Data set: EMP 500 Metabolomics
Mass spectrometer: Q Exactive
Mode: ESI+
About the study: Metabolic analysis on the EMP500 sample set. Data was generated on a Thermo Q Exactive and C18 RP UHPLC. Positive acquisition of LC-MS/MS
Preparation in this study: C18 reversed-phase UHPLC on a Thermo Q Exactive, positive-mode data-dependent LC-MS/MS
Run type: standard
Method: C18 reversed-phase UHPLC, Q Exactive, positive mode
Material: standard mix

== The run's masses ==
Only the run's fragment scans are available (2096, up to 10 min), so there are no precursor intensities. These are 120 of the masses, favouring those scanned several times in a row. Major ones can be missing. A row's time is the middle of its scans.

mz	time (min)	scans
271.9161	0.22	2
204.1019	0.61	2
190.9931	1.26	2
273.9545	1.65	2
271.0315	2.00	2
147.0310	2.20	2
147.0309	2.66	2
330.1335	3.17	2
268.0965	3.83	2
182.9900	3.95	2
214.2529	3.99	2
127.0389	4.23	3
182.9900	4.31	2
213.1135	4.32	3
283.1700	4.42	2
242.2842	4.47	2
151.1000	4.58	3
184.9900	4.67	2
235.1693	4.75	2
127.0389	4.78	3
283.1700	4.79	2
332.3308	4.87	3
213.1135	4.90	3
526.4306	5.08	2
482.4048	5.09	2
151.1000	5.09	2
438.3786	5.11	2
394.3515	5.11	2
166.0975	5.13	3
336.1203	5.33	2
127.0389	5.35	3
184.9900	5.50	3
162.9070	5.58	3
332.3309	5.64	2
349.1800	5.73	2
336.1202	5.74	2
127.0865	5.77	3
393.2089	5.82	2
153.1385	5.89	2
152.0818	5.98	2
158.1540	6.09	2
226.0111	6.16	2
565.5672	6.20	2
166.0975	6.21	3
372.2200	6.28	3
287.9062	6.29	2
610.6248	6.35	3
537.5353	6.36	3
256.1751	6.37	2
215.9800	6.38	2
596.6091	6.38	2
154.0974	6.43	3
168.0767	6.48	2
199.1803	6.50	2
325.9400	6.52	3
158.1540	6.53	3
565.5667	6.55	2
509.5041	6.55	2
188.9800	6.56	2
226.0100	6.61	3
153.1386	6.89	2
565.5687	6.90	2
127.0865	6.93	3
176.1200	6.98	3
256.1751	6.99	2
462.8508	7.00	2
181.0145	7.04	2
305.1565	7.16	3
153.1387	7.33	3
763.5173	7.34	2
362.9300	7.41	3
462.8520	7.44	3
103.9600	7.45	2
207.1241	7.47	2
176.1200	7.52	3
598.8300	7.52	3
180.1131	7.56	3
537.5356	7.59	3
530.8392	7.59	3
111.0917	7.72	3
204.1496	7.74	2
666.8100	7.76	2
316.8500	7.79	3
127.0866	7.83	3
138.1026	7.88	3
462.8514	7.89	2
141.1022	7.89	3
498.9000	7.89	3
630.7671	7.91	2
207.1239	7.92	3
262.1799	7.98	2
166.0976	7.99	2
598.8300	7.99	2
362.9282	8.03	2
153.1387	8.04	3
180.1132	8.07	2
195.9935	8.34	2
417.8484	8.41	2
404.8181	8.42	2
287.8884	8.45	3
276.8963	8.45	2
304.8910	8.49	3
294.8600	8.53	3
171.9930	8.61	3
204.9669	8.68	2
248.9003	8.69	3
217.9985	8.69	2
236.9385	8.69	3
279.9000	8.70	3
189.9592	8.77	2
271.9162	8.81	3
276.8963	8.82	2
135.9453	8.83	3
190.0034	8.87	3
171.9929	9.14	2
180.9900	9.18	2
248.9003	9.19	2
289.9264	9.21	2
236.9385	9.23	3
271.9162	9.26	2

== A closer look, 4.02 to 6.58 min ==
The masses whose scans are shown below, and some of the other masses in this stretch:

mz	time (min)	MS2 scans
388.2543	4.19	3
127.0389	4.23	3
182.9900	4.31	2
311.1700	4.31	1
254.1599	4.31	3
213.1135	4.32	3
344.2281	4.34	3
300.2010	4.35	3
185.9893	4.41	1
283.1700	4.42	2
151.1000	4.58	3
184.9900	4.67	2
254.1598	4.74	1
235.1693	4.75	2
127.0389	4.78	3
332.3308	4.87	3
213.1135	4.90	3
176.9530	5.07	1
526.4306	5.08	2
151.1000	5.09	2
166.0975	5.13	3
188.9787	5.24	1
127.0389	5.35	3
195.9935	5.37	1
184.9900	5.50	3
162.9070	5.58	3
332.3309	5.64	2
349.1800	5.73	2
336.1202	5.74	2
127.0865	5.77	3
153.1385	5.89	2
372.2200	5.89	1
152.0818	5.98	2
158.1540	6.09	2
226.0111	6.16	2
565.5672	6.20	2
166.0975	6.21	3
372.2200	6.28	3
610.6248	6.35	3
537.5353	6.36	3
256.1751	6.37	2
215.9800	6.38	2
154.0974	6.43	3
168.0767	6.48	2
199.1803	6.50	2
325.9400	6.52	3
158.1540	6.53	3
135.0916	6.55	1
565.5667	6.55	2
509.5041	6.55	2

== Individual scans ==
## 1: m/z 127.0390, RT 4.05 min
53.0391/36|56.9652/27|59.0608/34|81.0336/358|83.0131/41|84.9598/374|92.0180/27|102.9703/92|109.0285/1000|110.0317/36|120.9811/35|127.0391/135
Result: The ion is C6H7O3+. Estimated probability 1.00.
Annotated peaks:
- m/z 127.0391 C6H7O3+ precursor
- m/z 109.0285 C6H5O2+
- m/z 83.0131 C4H3O2+
- m/z 81.0336 C5H5O+

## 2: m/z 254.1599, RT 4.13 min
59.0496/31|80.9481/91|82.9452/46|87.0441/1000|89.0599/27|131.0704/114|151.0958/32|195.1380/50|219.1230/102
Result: Ion C10H24NO6+, likely [M+NH4]+ of C10H20O6; structure open. Estimated probability 0.97.
Annotated peaks:
- m/z 219.1230 C10H19O5+
- m/z 131.0704 C6H11O3+
- m/z 87.0441 C4H7O2+
Ranked candidates for C10H20O6 [M+NH4]+:
- O=CCOCCOCCOCCOCCO 7%
- 2-[2-[2-(2-hydroxyethoxy)ethoxy]ethoxy]ethyl acetate, CC(=O)OCCOCCOCCOCCO (in silico) 3%
- not listed 90%

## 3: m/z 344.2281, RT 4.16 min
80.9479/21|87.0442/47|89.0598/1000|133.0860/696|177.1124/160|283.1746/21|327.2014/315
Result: C14H30O8, seen as [M+NH4]+; assigned to heptaethylene glycol, OCCOCCOCCOCCOCCOCCOCCO. Estimated probability 0.96.
Annotated peaks:
- m/z 327.2014 C14H31O8+
- m/z 177.1124 C8H17O4+ (piece *CCOCCOCCOCCO)
- m/z 133.0860 C6H13O3+ (piece *CCOCCOCCO)
- m/z 89.0598 C4H9O2+ (piece *CCOCCO)
- m/z 87.0442 C4H7O2+
Ranked candidates for C14H30O8 [M+NH4]+:
- heptaethylene glycol, OCCOCCOCCOCCOCCOCCOCCO 96%
- not listed 4%

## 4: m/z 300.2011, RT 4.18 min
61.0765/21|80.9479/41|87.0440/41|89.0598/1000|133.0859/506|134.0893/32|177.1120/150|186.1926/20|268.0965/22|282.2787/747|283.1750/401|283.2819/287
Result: C12H26O7, seen as [M+NH4]+; assigned to Hexaethylene glycol, OCCOCCOCCOCCOCCOCCO. Estimated probability 0.92. Likely class: Organooxygen compounds.
Annotated peaks:
- m/z 283.1750 C12H27O7+
- m/z 133.0859 C6H13O3+ (piece *CCOCCOCCO)
- m/z 89.0598 C4H9O2+ (piece *CCOCCO)
- m/z 87.0440 C4H7O2+
Ranked candidates for C12H26O7 [M+NH4]+:
- Hexaethylene glycol, OCCOCCOCCOCCOCCOCCO 92%
- not listed 8%

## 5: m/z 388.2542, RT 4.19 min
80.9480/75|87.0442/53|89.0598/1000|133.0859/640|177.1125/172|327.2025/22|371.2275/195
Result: C16H34O9, seen as [M+NH4]+; assigned to Octaethylene glycol, OCCOCCOCCOCCOCCOCCOCCOCCO. Estimated probability 0.90. Likely class: Organooxygen compounds.
Annotated peaks:
- m/z 371.2275 C16H35O9+
- m/z 177.1125 C8H17O4+ (piece *CCOCCOCCOCCO)
- m/z 133.0859 C6H13O3+ (piece *CCOCCOCCO)
- m/z 89.0598 C4H9O2+ (piece *CCOCCO)
- m/z 87.0442 C4H7O2+
Ranked candidates for C16H34O9 [M+NH4]+:
- Octaethylene glycol, OCCOCCOCCOCCOCCOCCOCCOCCO 90%
- not listed 10%

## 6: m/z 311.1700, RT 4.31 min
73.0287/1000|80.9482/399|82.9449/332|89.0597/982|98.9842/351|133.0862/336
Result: Ion C13H27O8+, likely [M+H]+ of C13H26O8; structure open. Estimated probability 0.93. Likely class: Carboxylic acids and derivatives.
Annotated peaks:
- m/z 133.0862 C6H13O3+
- m/z 89.0597 C4H9O2+
- m/z 73.0287 C3H5O2+
Ranked candidates for C13H26O8 [M+H]+:
- O=COCCOCCOCCOCCOCCOCCO 55%
- O=C(O)CCOCCOCCOCCOCCOCCO 3%
- not listed 42%

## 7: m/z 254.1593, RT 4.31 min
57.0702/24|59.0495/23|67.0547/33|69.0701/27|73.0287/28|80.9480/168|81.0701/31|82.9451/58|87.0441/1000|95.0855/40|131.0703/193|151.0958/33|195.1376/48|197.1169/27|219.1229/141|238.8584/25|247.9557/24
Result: Ion C10H24NO6+, likely [M+NH4]+ of C10H20O6; structure open. Estimated probability 0.95.
Annotated peaks:
- m/z 219.1229 C10H19O5+
- m/z 131.0703 C6H11O3+
- m/z 87.0441 C4H7O2+
Ranked candidates for C10H20O6 [M+NH4]+:
- O=CCOCCOCCOCCOCCO 7%
- 2-[2-[2-(2-hydroxyethoxy)ethoxy]ethoxy]ethyl acetate, CC(=O)OCCOCCOCCOCCO (in silico) 3%
- not listed 90%

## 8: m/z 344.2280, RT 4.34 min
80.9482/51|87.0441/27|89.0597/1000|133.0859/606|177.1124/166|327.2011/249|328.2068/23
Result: C14H30O8, seen as [M+NH4]+; assigned to heptaethylene glycol, OCCOCCOCCOCCOCCOCCOCCO. Estimated probability 0.96. Likely class: Organooxygen compounds.
Annotated peaks:
- m/z 327.2011 C14H31O8+
- m/z 177.1124 C8H17O4+ (piece *CCOCCOCCOCCO)
- m/z 133.0859 C6H13O3+ (piece *CCOCCOCCO)
- m/z 89.0597 C4H9O2+ (piece *CCOCCO)
Ranked candidates for C14H30O8 [M+NH4]+:
- heptaethylene glycol, OCCOCCOCCOCCOCCOCCOCCO 96%
- not listed 4%

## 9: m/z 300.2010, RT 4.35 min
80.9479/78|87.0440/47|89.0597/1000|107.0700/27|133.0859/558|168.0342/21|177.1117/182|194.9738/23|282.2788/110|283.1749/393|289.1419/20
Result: C12H26O7, seen as [M+NH4]+; assigned to Hexaethylene glycol, OCCOCCOCCOCCOCCOCCO. Estimated probability 0.93.
Annotated peaks:
- m/z 283.1749 C12H27O7+
- m/z 133.0859 C6H13O3+ (piece *CCOCCOCCO)
- m/z 89.0597 C4H9O2+ (piece *CCOCCO)
- m/z 87.0440 C4H7O2+
Ranked candidates for C12H26O7 [M+NH4]+:
- Hexaethylene glycol, OCCOCCOCCOCCOCCOCCO 93%
- not listed 7%

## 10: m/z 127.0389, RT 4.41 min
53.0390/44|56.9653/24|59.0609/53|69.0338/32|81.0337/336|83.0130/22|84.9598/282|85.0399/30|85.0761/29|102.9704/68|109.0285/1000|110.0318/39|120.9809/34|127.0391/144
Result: The ion is C6H7O3+. Estimated probability 1.00.
Annotated peaks:
- m/z 127.0391 C6H7O3+ precursor
- m/z 109.0285 C6H5O2+
- m/z 81.0337 C5H5O+
- m/z 53.0390 C4H5+

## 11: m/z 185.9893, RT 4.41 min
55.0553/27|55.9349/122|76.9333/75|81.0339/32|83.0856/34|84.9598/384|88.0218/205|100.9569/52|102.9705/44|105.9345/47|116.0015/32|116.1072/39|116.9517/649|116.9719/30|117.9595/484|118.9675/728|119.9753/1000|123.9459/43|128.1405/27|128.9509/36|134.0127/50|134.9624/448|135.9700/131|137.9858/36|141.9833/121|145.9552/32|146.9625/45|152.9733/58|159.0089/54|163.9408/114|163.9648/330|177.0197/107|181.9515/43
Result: Likely inorganic or metal-containing ion. Estimated probability 0.80.

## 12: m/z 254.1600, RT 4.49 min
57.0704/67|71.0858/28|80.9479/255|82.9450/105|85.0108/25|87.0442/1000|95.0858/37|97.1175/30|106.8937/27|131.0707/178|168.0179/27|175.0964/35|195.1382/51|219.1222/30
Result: Ion C10H24NO6+, likely [M+NH4]+ of C10H20O6; structure open. Estimated probability 0.91.
Annotated peaks:
- m/z 131.0707 C6H11O3+
- m/z 87.0442 C4H7O2+
- m/z 57.0704 C4H9+
Ranked candidates for C10H20O6 [M+NH4]+:
- O=CCOCCOCCOCCOCCO 7%
- 2-[2-[2-(2-hydroxyethoxy)ethoxy]ethoxy]ethyl acetate, CC(=O)OCCOCCOCCOCCO (in silico) 3%
- not listed 90%

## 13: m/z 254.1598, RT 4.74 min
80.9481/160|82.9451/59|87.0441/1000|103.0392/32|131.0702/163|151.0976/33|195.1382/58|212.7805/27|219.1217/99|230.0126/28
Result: Candidate ion formulas, none certain: C10H24NO6+ 0.44.

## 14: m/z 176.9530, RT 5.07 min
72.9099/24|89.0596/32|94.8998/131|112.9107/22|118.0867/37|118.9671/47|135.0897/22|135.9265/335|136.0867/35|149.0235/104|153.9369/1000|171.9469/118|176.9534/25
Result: Likely inorganic or metal-containing ion. Estimated probability 0.80.

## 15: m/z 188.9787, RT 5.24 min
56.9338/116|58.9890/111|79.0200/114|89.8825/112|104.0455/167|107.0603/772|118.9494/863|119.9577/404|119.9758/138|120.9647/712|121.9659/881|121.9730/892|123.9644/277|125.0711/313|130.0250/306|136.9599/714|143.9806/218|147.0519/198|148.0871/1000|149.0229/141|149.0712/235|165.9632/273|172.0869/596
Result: Likely inorganic or metal-containing ion. Estimated probability 0.80.

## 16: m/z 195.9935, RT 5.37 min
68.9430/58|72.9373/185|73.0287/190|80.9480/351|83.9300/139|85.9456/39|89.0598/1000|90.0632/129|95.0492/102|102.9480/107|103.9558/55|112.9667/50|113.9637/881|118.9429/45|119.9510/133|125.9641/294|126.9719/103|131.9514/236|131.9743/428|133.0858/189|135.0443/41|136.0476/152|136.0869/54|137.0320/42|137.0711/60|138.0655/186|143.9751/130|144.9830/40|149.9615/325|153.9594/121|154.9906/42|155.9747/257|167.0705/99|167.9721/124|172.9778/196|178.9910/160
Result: Likely inorganic or metal-containing ion. Estimated probability 0.80.

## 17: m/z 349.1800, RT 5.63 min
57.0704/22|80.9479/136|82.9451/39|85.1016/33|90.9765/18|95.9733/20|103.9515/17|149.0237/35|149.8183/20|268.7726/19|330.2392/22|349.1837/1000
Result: Low-mass fragments fit 85.1016 C6H13+, 57.0704 C4H9+.

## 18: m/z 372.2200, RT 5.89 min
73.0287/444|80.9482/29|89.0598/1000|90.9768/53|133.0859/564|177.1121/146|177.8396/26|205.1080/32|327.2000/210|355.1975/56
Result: Neutral losses: CH3NO to 327.2000. Candidate ion formulas, none certain: C19H34NO4S+ 0.89. Top candidate: [M+H]+ of C19H33NO4S. Assuming C19H34NO4S+: assigned ions: 327.2000 C18H31O3S+, 73.0287 C3H5O2+.

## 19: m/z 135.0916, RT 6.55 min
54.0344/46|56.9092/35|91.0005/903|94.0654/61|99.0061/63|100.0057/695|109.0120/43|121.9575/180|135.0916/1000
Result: Low-mass fragments fit 94.0654 C6H8N+, 54.0344 C3H4N+.

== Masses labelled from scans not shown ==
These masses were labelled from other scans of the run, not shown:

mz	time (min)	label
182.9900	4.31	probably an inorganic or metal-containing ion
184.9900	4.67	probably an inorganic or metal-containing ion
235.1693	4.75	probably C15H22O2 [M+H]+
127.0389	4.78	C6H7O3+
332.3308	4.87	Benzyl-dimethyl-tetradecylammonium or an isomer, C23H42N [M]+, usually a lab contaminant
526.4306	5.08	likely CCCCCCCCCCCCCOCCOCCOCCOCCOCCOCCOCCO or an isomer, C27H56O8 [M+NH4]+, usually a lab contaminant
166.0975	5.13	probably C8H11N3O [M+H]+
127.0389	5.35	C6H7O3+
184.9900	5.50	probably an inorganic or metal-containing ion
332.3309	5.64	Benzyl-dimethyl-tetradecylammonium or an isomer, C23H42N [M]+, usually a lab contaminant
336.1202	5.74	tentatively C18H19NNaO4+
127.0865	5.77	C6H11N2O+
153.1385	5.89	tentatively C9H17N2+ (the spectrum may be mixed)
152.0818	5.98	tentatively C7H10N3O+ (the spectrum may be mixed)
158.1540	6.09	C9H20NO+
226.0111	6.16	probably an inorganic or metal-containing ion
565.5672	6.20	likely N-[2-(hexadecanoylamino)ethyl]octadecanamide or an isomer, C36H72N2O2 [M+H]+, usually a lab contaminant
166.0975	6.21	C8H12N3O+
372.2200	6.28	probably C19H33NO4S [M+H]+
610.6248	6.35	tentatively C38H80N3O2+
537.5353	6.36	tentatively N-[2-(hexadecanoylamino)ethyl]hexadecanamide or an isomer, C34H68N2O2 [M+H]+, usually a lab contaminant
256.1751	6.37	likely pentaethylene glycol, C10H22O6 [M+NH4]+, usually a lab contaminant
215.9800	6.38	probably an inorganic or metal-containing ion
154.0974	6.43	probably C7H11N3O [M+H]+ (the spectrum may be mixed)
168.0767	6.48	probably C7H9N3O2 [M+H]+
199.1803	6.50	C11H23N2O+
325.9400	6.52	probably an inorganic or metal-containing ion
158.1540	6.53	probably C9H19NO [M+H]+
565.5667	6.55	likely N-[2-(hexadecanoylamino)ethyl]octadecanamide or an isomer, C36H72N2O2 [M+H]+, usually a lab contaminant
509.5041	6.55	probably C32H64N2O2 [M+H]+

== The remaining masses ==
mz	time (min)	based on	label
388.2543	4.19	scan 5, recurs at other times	Octaethylene glycol, C16H34O9 [M+NH4]+, usually a lab contaminant (perhaps background, or a peak's tail)
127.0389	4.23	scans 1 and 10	C6H7O3+
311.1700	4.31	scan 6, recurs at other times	probably C13H26O8 [M+H]+ (perhaps background, or a peak's tail)
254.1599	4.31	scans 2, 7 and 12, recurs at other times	probably C10H20O6 [M+NH4]+ (perhaps background, or a peak's tail)
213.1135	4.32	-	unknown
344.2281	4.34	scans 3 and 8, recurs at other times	heptaethylene glycol, C14H30O8 [M+NH4]+, usually a lab contaminant (perhaps background, or a peak's tail)
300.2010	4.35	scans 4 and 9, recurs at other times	Hexaethylene glycol, C12H26O7 [M+NH4]+, usually a lab contaminant (perhaps background, or a peak's tail)
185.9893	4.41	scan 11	probably an inorganic or metal-containing ion
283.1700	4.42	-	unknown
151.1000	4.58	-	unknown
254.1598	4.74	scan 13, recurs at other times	unknown (perhaps background, or a peak's tail)
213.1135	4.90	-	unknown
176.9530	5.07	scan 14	probably an inorganic or metal-containing ion
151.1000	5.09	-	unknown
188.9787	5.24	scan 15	probably an inorganic or metal-containing ion
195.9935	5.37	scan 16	probably an inorganic or metal-containing ion
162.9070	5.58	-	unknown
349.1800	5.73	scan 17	unknown
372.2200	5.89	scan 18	unknown
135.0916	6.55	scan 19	unknown